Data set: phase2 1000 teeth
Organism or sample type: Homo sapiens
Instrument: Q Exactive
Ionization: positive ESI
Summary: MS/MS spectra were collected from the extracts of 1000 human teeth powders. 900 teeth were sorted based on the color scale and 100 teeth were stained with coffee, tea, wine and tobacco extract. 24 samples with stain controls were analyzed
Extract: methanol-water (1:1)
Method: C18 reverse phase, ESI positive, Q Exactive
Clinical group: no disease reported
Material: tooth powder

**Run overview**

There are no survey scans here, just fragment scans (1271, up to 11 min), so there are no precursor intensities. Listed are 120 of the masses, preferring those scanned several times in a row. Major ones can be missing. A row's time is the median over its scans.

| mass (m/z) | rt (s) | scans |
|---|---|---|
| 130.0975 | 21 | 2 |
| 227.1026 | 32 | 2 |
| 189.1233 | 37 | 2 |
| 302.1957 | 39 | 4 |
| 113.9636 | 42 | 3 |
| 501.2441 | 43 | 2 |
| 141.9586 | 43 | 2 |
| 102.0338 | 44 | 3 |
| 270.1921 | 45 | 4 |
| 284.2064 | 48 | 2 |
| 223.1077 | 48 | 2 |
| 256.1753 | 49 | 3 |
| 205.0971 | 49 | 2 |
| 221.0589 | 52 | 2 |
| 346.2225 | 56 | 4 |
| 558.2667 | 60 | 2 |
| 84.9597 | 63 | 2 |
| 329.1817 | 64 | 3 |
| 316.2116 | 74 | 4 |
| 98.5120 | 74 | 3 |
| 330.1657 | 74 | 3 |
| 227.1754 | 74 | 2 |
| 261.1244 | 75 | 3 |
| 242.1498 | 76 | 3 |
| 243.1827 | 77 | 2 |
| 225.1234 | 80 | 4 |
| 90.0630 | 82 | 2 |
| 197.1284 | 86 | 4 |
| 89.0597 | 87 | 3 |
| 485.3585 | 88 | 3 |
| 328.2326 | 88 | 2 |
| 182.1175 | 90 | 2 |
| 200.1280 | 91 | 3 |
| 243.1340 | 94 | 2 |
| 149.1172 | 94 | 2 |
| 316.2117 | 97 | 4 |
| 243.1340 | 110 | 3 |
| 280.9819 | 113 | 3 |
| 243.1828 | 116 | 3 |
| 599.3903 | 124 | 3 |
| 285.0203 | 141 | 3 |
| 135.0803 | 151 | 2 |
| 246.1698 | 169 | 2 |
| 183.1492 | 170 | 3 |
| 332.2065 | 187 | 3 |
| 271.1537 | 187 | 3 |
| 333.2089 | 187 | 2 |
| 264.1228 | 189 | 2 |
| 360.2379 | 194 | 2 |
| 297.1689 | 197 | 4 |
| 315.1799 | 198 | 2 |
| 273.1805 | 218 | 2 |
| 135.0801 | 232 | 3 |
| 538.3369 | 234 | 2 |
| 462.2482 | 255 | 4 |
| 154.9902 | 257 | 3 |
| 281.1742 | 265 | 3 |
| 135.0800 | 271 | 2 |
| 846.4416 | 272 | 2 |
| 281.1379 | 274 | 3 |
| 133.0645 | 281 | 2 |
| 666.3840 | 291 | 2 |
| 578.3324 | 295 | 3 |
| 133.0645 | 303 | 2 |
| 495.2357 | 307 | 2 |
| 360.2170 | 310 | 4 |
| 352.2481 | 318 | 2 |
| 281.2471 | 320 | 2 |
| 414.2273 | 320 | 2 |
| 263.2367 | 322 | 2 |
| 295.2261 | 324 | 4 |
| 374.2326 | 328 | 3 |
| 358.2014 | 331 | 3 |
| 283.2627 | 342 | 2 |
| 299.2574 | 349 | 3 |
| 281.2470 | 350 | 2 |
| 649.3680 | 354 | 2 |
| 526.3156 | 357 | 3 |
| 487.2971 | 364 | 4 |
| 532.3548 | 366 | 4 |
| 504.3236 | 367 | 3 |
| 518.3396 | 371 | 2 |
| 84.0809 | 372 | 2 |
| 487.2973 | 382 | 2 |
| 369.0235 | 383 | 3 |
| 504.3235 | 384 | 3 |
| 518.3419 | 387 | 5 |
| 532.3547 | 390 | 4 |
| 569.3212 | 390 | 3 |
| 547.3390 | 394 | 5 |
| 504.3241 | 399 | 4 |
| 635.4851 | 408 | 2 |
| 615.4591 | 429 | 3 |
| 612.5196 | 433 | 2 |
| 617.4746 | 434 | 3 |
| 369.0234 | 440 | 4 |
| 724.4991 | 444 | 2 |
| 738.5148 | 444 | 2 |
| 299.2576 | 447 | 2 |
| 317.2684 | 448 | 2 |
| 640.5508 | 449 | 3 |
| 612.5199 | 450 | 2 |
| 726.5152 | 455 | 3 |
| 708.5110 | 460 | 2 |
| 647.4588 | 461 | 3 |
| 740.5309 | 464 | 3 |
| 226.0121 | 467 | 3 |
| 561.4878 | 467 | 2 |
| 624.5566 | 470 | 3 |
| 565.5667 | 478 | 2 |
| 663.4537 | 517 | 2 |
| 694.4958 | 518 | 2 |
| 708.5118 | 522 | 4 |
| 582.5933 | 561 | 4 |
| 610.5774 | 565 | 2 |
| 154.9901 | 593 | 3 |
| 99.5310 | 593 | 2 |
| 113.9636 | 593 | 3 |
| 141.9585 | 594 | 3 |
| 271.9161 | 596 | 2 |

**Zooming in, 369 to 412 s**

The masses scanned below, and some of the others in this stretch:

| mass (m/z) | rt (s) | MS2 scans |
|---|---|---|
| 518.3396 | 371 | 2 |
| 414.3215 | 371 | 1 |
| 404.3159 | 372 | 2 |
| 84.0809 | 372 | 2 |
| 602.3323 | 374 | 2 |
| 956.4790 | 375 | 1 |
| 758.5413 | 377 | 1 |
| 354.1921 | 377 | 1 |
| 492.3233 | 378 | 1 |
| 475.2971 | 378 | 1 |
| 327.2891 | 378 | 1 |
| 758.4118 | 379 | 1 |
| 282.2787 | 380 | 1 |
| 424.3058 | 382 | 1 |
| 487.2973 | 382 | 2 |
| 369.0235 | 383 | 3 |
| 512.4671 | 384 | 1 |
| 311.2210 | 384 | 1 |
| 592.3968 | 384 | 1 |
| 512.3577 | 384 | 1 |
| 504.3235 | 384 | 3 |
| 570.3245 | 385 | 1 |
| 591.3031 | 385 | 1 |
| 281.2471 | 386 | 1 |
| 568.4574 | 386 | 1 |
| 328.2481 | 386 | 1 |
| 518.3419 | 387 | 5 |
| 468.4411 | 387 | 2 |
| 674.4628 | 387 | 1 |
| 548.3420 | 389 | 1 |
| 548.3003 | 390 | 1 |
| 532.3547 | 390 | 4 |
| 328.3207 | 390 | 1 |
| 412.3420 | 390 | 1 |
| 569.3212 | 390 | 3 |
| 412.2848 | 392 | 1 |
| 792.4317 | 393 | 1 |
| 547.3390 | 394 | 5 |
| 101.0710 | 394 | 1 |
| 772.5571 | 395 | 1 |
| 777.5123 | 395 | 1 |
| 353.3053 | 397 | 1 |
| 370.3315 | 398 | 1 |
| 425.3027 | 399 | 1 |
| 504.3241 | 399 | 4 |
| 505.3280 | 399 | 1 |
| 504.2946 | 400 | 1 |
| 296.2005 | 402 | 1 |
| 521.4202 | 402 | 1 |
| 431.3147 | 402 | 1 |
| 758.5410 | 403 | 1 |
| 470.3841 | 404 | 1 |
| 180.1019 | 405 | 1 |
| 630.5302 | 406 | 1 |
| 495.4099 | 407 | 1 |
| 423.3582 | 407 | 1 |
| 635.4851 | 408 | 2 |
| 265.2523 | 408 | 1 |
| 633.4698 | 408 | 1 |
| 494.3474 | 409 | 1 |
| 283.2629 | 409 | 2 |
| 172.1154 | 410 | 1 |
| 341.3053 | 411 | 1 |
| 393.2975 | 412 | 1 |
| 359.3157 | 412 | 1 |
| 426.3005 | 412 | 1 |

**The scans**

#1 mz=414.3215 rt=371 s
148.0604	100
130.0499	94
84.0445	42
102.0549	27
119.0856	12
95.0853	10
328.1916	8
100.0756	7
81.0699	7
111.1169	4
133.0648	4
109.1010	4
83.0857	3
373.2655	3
Neutral formula C23H43NO5 ([M+H]+); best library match Glu-C18:0, SMILES CCCCCCCCCCCCCCCCCC(=O)NC(CCC(=O)O)C(=O)O. Chain isomers are possible.

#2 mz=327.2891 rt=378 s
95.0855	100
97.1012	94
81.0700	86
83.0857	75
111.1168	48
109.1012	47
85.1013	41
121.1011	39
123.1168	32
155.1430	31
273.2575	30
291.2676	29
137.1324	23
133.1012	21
Fragment formulas: 97.1012 C7H13+, 95.0855 C7H11+, 81.0700 C6H9+. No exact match. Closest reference: FA 20:2 ([M+H]+ 309.2788), shifted by +18.0106 (+H2O). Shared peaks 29, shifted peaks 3. That gives C20H39O3+. Reads as water added: a hydrated form, or a less dehydrated ion of the same compound. Treat the relationship as a lead only.

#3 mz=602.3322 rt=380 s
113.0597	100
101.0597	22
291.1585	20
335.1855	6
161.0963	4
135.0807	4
[M+NH4]+ of C33H44O9; best candidate, uncertain: C=C(C)C(=O)OCCOCCOCCOc1ccc(C(C)(C)c2ccc(OCCOCCOC(=O)C(=C)C)cc2)cc1. Estimated probability 0.66. Class: Benzene and substituted derivatives.
Chance of each structure for C33H44O9 [M+NH4]+:
- 0.66 C=C(C)C(=O)OCCOCCOCCOc1ccc(C(C)(C)c2ccc(OCCOCCOC(=O)C(=C)C)cc2)cc1
- 0.34 none of these

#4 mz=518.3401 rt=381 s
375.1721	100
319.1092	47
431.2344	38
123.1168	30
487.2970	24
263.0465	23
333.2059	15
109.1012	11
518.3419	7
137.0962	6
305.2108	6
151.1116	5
Neutral losses: CH5N to 487.2970. Small ions: 137.0962 C9H13O+, 123.1168 C9H15+, 109.1012 C8H13+. No confident formula. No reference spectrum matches.

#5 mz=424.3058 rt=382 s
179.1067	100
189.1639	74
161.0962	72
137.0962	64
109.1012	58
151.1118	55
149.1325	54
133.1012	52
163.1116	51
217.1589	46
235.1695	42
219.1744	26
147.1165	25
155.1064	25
Ion formula C24H42NO5+; adduct and structure open. Estimated probability 0.99.

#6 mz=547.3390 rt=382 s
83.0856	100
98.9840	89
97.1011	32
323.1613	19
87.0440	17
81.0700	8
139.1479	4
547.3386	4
Assigned product ions: 98.9840 H4O4P+, 97.1011 C7H13+, 83.0856 C6H11+. C28H52O8P+; most likely C28H51O8P as [M+H]+. No structure assigned. Estimated probability 0.89.
Chance of each structure for C28H51O8P [M+H]+:
- 0.48 C=C(C)C(=O)OCCCCCCCCCCOP(=O)(O)OCCCCCCCCCCOC(=O)C(=C)C
- 0.17 CC=CC(=O)OCCCCCCCCCCOP(=O)(O)OCCCCCCCCCCOC(=O)C=CC
- 0.35 none of these

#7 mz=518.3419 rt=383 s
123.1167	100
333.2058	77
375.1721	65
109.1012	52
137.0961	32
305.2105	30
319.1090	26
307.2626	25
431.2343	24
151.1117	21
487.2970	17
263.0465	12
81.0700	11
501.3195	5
Small ions: 151.1117 C10H15O+, 137.0961 C9H13O+, 123.1167 C9H15+, 109.1012 C8H13+, 81.0700 C6H9+. No confident formula. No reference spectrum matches.

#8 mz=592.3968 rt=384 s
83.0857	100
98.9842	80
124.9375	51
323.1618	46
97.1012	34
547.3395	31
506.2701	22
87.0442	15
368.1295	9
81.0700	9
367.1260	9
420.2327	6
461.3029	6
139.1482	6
Neutral losses: C2H7N to 547.3395. Tentative composition C30H59NO8P+. Estimated probability 0.77.

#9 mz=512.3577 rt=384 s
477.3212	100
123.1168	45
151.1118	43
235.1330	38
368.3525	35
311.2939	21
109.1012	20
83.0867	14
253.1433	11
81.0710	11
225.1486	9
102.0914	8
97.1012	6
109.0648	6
Ion formula C28H50NO7+; adduct and structure open. Estimated probability 0.99.

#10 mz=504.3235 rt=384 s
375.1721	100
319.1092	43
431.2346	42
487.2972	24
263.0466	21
Neutral losses: NH3 to 487.2972. Assigned product ions: 487.2972 C29H44O4P+, 431.2346 C25H36O4P+, 375.1721 C21H28O4P+, 319.1092 C17H20O4P+, 263.0466 C13H12O4P+. [M+NH4]+ of C29H43O4P; best candidate, uncertain: CC(C)(C)c1cc2c(c(C(C)(C)C)c1)OP(=O)(O)Oc1c(cc(C(C)(C)C)cc1C(C)(C)C)C2. Estimated probability 0.63.
Chance of each structure for C29H43O4P [M+NH4]+:
- 0.63 CC(C)(C)c1cc2c(c(C(C)(C)C)c1)OP(=O)(O)Oc1c(cc(C(C)(C)C)cc1C(C)(C)C)C2
- 0.37 none of these

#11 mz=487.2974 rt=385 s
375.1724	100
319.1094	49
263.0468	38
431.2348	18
Elutes with scan 10, and together they fit one molecule, C29H43O4P, as [M+NH4]+ there and [M+H]+ here. Neutral losses: C4H8 to 431.2348. [M+H]+ of C29H43O4P; best candidate, uncertain: CC(C)(C)c1cc2c(c(C(C)(C)C)c1)OP(=O)(O)Oc1c(cc(C(C)(C)C)cc1C(C)(C)C)C2. Estimated probability 0.54.
Chance of each structure for C29H43O4P [M+H]+:
- 0.54 CC(C)(C)c1cc2c(c(C(C)(C)C)c1)OP(=O)(O)Oc1c(cc(C(C)(C)C)cc1C(C)(C)C)C2
- 0.04 CC(C)(C)c1ccc2c(C(C)(C)C)c1Cc1c(C(C)(C)C)ccc(c1C(C)(C)C)OP(=O)(O)O2
- 0.04 COP1(=O)Oc2c(cc(C(C)(C)C)cc2C(C)(C)C)-c2cc(C(C)(C)C)cc(C(C)(C)C)c2O1
- 0.04 CC(C)(C)c1cc2c(c(C(C)(C)C)c1)Cc1c(cc(C(C)(C)C)cc1C(C)(C)C)OP(=O)(O)O2
- 0.34 none of these

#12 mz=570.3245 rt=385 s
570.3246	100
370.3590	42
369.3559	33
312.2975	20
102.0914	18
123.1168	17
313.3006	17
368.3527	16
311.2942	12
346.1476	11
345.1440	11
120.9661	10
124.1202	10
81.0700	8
Small ions: 123.1168 C9H15+, 102.0914 C5H12NO+, 81.0700 C6H9+. No confident formula. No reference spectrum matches.

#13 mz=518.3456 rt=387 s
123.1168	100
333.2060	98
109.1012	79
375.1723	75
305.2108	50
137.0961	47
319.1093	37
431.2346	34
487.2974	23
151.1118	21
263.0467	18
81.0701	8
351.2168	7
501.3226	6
Small ions: 151.1118 C10H15O+, 137.0961 C9H13O+, 123.1168 C9H15+, 109.1012 C8H13+, 81.0701 C6H9+. Tentative formulas, best first: C30H48NO6+, score 0.17. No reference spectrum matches.

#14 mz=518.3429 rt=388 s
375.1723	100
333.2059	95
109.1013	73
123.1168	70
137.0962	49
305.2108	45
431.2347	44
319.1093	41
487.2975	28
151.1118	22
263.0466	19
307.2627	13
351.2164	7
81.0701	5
Small ions: 151.1118 C10H15O+, 137.0962 C9H13O+, 123.1168 C9H15+, 109.1013 C8H13+, 81.0701 C6H9+. No confident formula. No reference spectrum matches.

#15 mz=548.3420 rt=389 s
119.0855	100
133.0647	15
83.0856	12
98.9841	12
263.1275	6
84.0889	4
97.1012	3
Tentative composition C28H52O8P+. What was isolated is the M+1 isotope of that ion. Estimated probability 0.85.

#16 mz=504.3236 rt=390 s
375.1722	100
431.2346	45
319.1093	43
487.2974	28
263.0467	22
Neutral losses: NH3 to 487.2974. [M+NH4]+ of C29H43O4P; best candidate, uncertain: CC(C)(C)c1cc2c(c(C(C)(C)C)c1)OP(=O)(O)Oc1c(cc(C(C)(C)C)cc1C(C)(C)C)C2. Estimated probability 0.63.
Chance of each structure for C29H43O4P [M+NH4]+:
- 0.63 CC(C)(C)c1cc2c(c(C(C)(C)C)c1)OP(=O)(O)Oc1c(cc(C(C)(C)C)cc1C(C)(C)C)C2
- 0.37 none of these

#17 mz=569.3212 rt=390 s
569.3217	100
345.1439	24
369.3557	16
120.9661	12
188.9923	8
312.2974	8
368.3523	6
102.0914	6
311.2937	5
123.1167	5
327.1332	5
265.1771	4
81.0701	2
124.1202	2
Elutes with scan 6, and together they fit one molecule, C28H51O8P, as [M+H]+ there and [M+Na]+ here. Tentatively C=C(C)C(=O)OCCCCCCCCCCOP(=O)(O)OCCCCCCCCCCOC(=O)C(=C)C or a related isomer (C28H51O8P, [M+Na]+). Estimated probability 0.52.
Chance of each structure for C28H51O8P [M+Na]+:
- 0.40 C=C(C)C(=O)OCCCCCCCCCCOP(=O)(O)OCCCCCCCCCCOC(=O)C(=C)C
- 0.04 CC=CC(=O)OCCCCCCCCCCOP(=O)(O)OCCCCCCCCCCOC(=O)C=CC
- 0.04 C=C(C)C(=O)OC(CCCCCCCC)COP(=O)(O)OCC(CCCCCCCC)OC(=O)C(=C)C
- 0.52 none of these

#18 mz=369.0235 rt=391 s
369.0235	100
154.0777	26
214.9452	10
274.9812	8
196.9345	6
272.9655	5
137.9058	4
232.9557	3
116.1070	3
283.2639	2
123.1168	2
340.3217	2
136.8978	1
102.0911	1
Likely inorganic or metal-containing ion. Estimated probability 0.80.

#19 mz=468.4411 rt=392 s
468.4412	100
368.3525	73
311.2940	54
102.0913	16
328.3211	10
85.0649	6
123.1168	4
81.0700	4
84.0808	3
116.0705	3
Likely CCCCCCCCCCCCCCCCCC(=O)OCCN1C(C)(C)CC(O)CC1(C)C or a close isomer (C29H57NO3, [M+H]+). Estimated probability 0.71.

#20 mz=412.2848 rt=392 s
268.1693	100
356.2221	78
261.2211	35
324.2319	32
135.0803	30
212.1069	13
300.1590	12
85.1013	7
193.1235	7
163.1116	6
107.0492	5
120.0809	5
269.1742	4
C26H38NO3+; most likely C26H37NO3 as [M+H]+. No structure assigned. Estimated probability 1.00.

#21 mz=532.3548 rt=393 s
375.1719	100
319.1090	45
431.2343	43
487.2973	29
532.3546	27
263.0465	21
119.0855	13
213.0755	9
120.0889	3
Neutral losses: C2H7N to 487.2973. Tentative composition C31H48NO6+. What was isolated is the M+2 isotope of that ion.

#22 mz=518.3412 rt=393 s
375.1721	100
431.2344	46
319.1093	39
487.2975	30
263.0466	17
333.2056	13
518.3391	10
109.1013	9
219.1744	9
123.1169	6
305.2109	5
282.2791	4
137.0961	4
Small ions: 123.1169 C9H15+, 109.1013 C8H13+. No confident formula. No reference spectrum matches.

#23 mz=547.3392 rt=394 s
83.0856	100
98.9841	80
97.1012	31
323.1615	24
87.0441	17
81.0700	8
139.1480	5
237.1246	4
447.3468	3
Elutes with scan 17, and the two masses fit one molecule, C28H51O8P, as [M+Na]+ there and [M+H]+ here. So this ion is probably C28H52O8P+.
Chance of each structure for C28H51O8P [M+H]+:
- 0.48 C=C(C)C(=O)OCCCCCCCCCCOP(=O)(O)OCCCCCCCCCCOC(=O)C(=C)C
- 0.17 CC=CC(=O)OCCCCCCCCCCOP(=O)(O)OCCCCCCCCCCOC(=O)C=CC
- 0.35 none of these

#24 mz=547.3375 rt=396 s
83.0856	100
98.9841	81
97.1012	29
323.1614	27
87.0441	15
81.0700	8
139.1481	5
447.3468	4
Elutes with scan 17, and together they fit one molecule, C28H51O8P, as [M+Na]+ there and [M+H]+ here. That would make the ion C28H52O8P+.
Chance of each structure for C28H51O8P [M+H]+:
- 0.48 C=C(C)C(=O)OCCCCCCCCCCOP(=O)(O)OCCCCCCCCCCOC(=O)C(=C)C
- 0.17 CC=CC(=O)OCCCCCCCCCCOP(=O)(O)OCCCCCCCCCCOC(=O)C=CC
- 0.35 none of these

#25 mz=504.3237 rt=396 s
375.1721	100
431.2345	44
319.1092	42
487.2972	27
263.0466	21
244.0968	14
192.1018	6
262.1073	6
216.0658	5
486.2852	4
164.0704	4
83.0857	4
Neutral losses: NH3 to 487.2972. Fragment formulas: 431.2345 C25H36O4P+, 375.1721 C21H28O4P+. [M+NH4]+ of C29H43O4P; best candidate, uncertain: CC(C)(C)c1cc2c(c(C(C)(C)C)c1)OP(=O)(O)Oc1c(cc(C(C)(C)C)cc1C(C)(C)C)C2. Estimated probability 0.62.
Chance of each structure for C29H43O4P [M+NH4]+:
- 0.62 CC(C)(C)c1cc2c(c(C(C)(C)C)c1)OP(=O)(O)Oc1c(cc(C(C)(C)C)cc1C(C)(C)C)C2
- 0.38 none of these

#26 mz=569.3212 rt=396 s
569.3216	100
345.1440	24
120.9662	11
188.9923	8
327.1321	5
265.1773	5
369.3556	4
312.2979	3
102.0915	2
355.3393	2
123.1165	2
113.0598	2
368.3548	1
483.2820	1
This mass peaks at the same time as that of scan 6, and together they fit one molecule, C28H51O8P, as [M+H]+ there and [M+Na]+ here. Tentatively C=C(C)C(=O)OCCCCCCCCCCOP(=O)(O)OCCCCCCCCCCOC(=O)C(=C)C or a related isomer (C28H51O8P, [M+Na]+). Estimated probability 0.52.
Chance of each structure for C28H51O8P [M+Na]+:
- 0.40 C=C(C)C(=O)OCCCCCCCCCCOP(=O)(O)OCCCCCCCCCCOC(=O)C(=C)C
- 0.04 CC=CC(=O)OCCCCCCCCCCOP(=O)(O)OCCCCCCCCCCOC(=O)C=CC
- 0.04 C=C(C)C(=O)OC(CCCCCCCC)COP(=O)(O)OCC(CCCCCCCC)OC(=O)C(=C)C
- 0.52 none of these

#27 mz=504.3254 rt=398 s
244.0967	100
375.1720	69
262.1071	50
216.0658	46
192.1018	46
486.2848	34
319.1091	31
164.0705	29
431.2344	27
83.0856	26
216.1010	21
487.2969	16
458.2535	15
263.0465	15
Tentative composition C29H47NO4P+. This scan alone may not settle the call.

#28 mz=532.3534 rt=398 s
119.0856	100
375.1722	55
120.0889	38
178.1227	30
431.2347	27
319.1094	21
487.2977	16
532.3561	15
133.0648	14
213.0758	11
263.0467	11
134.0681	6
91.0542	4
Neutral losses: C2H7N to 487.2977. Small ions: 119.0856 C9H11+. No confident formula. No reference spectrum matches.

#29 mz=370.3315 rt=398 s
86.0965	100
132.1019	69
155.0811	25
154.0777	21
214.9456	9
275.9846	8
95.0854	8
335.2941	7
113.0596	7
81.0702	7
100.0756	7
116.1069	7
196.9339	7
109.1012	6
Fragment formulas: 335.2941 C22H39O2+, 132.1019 C6H14NO2+, 95.0854 C7H11+, 86.0965 C5H12N+. C22H44NO3+; most likely C22H43NO3 as [M+H]+. No structure assigned. Estimated probability 0.91.

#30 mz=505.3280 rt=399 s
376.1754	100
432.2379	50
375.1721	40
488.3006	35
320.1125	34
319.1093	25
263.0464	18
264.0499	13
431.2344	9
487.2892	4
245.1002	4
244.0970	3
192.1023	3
Neutral losses: NH3 to 488.3006. Tentative composition C29H47NO4P+. What was isolated is the M+1 isotope of that ion.

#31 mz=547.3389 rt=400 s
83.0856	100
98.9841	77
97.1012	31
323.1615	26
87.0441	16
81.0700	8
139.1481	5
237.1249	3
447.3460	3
Elutes with scan 17, and the two masses fit one molecule, C28H51O8P, as [M+Na]+ there and [M+H]+ here. So this ion is probably C28H52O8P+.
Chance of each structure for C28H51O8P [M+H]+:
- 0.48 C=C(C)C(=O)OCCCCCCCCCCOP(=O)(O)OCCCCCCCCCCOC(=O)C(=C)C
- 0.17 CC=CC(=O)OCCCCCCCCCCOP(=O)(O)OCCCCCCCCCCOC(=O)C=CC
- 0.35 none of these

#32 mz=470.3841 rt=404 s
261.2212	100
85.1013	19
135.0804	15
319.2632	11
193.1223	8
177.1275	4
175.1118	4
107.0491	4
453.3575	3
Tentative composition C27H52NO5+. This scan alone may not settle the call. Some main peaks are unassigned, so the spectrum may be mixed.

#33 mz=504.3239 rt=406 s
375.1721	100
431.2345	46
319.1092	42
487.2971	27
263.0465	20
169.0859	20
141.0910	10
Neutral losses: NH3 to 487.2971. [M+NH4]+ of C29H43O4P; best candidate, uncertain: CC(C)(C)c1cc2c(c(C(C)(C)C)c1)OP(=O)(O)Oc1c(cc(C(C)(C)C)cc1C(C)(C)C)C2. Estimated probability 0.62.
Chance of each structure for C29H43O4P [M+NH4]+:
- 0.62 CC(C)(C)c1cc2c(c(C(C)(C)C)c1)OP(=O)(O)Oc1c(cc(C(C)(C)C)cc1C(C)(C)C)C2
- 0.38 none of these

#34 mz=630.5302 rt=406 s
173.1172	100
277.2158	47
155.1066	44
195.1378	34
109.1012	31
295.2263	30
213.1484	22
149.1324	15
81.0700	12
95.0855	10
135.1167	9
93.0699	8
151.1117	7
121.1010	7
Ion formula C36H72NO7+; adduct and structure open. Another ion of the same compound would help confirm this. Estimated probability 0.93.

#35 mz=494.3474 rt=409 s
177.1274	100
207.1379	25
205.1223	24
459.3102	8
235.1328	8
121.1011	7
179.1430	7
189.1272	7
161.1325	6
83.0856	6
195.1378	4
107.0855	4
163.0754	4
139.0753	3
Assigned ions: 207.1379 C13H19O2+, 177.1274 C12H17O+. Ion formula C28H48NO6+; adduct and structure open. Estimated probability 0.98.

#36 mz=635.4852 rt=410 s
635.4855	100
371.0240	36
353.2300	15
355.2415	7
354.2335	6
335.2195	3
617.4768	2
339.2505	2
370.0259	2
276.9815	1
Ion formula C36H68NaO7+; adduct and structure open.

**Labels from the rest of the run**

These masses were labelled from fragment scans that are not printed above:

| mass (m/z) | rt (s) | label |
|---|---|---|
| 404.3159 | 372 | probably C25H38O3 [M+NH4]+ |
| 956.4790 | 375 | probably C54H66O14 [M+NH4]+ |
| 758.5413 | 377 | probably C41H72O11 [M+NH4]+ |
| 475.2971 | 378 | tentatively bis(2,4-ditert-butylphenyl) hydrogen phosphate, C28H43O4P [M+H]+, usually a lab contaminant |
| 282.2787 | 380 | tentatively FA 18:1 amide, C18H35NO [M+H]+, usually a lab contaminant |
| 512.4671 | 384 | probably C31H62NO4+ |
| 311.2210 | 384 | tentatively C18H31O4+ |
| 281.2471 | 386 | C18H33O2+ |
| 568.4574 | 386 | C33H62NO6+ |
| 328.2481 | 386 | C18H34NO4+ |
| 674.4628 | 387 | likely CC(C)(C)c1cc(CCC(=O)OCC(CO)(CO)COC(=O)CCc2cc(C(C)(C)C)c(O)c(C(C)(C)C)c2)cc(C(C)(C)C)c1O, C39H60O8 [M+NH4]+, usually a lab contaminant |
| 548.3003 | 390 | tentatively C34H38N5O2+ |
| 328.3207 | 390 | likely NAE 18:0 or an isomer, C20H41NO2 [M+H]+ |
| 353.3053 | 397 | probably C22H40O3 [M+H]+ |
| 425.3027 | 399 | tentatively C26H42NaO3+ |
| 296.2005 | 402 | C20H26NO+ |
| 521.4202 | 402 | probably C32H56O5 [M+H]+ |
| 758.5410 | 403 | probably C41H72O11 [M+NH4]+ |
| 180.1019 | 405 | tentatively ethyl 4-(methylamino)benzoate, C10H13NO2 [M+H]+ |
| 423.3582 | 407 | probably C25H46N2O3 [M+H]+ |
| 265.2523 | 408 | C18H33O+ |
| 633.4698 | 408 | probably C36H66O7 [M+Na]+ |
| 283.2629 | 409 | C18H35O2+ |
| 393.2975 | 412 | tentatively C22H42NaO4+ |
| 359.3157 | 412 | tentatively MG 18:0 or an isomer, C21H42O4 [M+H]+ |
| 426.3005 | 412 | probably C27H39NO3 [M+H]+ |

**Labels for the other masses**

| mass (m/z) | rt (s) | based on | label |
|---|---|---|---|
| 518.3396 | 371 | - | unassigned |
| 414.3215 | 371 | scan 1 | putatively Glu-C18:0 or an isomer, C23H43NO5 [M+H]+ |
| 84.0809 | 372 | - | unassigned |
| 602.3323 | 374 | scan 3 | tentatively C=C(C)C(=O)OCCOCCOCCOc1ccc(C(C)(C)c2ccc(OCCOCCOC(=O)C(=C)C)cc2)cc1, C33H44O9 [M+NH4]+, usually a lab contaminant |
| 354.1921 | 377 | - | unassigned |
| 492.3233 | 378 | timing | probably [M+NH4]+ of the molecule that gives 475.2971 (C28H43O4P), usually a lab contaminant |
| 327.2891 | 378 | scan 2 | C20H39O3+ |
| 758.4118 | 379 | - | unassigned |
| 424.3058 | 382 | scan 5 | C24H42NO5+ |
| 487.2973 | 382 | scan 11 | tentatively CC(C)(C)c1cc2c(c(C(C)(C)C)c1)OP(=O)(O)Oc1c(cc(C(C)(C)C)cc1C(C)(C)C)C2, C29H43O4P [M+H]+, usually a lab contaminant |
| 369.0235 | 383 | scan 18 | probably an inorganic or metal-containing ion |
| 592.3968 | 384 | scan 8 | tentatively C30H59NO8P+ |
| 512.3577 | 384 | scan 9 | C28H50NO7+ |
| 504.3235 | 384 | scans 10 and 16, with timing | probably [M+NH4]+ of the molecule that gives 487.2973 (C29H43O4P), usually a lab contaminant |
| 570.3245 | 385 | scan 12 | unassigned |
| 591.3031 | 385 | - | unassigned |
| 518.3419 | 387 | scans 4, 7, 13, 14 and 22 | unassigned |
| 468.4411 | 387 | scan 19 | likely CCCCCCCCCCCCCCCCCC(=O)OCCN1C(C)(C)CC(O)CC1(C)C or an isomer, C29H57NO3 [M+H]+, usually a lab contaminant |
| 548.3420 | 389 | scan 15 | perhaps an isotope peak of C28H52O8P+ |
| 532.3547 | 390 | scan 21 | perhaps an isotope peak of C31H48NO6+ |
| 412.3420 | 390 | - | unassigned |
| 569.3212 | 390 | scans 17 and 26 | tentatively C=C(C)C(=O)OCCCCCCCCCCOP(=O)(O)OCCCCCCCCCCOC(=O)C(=C)C or an isomer, C28H51O8P [M+Na]+ |
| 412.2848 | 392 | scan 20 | probably C26H37NO3 [M+H]+ |
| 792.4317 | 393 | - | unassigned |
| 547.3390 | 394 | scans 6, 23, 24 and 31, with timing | probably [M+H]+ of the molecule that gives 569.3212 (C28H51O8P) |
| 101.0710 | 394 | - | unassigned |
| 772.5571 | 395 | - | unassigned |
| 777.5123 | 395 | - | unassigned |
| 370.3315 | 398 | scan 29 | probably C22H43NO3 [M+H]+ |
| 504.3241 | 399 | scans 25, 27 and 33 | tentatively CC(C)(C)c1cc2c(c(C(C)(C)C)c1)OP(=O)(O)Oc1c(cc(C(C)(C)C)cc1C(C)(C)C)C2, C29H43O4P [M+NH4]+, usually a lab contaminant |
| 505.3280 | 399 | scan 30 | perhaps an isotope peak of C29H47NO4P+ |
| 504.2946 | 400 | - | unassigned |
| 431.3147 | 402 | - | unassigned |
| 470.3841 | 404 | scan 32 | tentatively C27H52NO5+ (the spectrum may be mixed) |
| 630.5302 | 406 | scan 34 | probably C36H72NO7+ |
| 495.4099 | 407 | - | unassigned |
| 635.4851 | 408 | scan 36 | probably C36H68NaO7+ |
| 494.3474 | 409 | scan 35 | C28H48NO6+ |
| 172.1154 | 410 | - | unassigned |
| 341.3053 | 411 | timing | probably [M+H-H2O]+ of the molecule that gives 359.3157 (tentatively MG 18:0 or an isomer) |

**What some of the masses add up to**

- At 378 s, 2 masses probably come from one molecule, tentatively bis(2,4-ditert-butylphenyl) hydrogen phosphate (C28H43O4P), usually a lab contaminant: 475.2971 [M+H]+ and 492.3233 [M+NH4]+.
- At 382 s, 2 masses probably come from one molecule, tentatively CC(C)(C)c1cc2c(c(C(C)(C)C)c1)OP(=O)(O)Oc1c(cc(C(C)(C)C)cc1C(C)(C)C)C2 (C29H43O4P), usually a lab contaminant: 487.2973 [M+H]+ and 504.3235 [M+NH4]+.
- At 390 s, 2 masses probably come from one molecule, tentatively C=C(C)C(=O)OCCCCCCCCCCOP(=O)(O)OCCCCCCCCCCOC(=O)C(=C)C or an isomer (C28H51O8P): 569.3212 [M+Na]+ and 547.3390 [M+H]+.
- At 412 s, 2 masses probably come from one molecule, tentatively MG 18:0 or an isomer (C21H42O4): 359.3157 [M+H]+ and 341.3053 [M+H-H2O]+.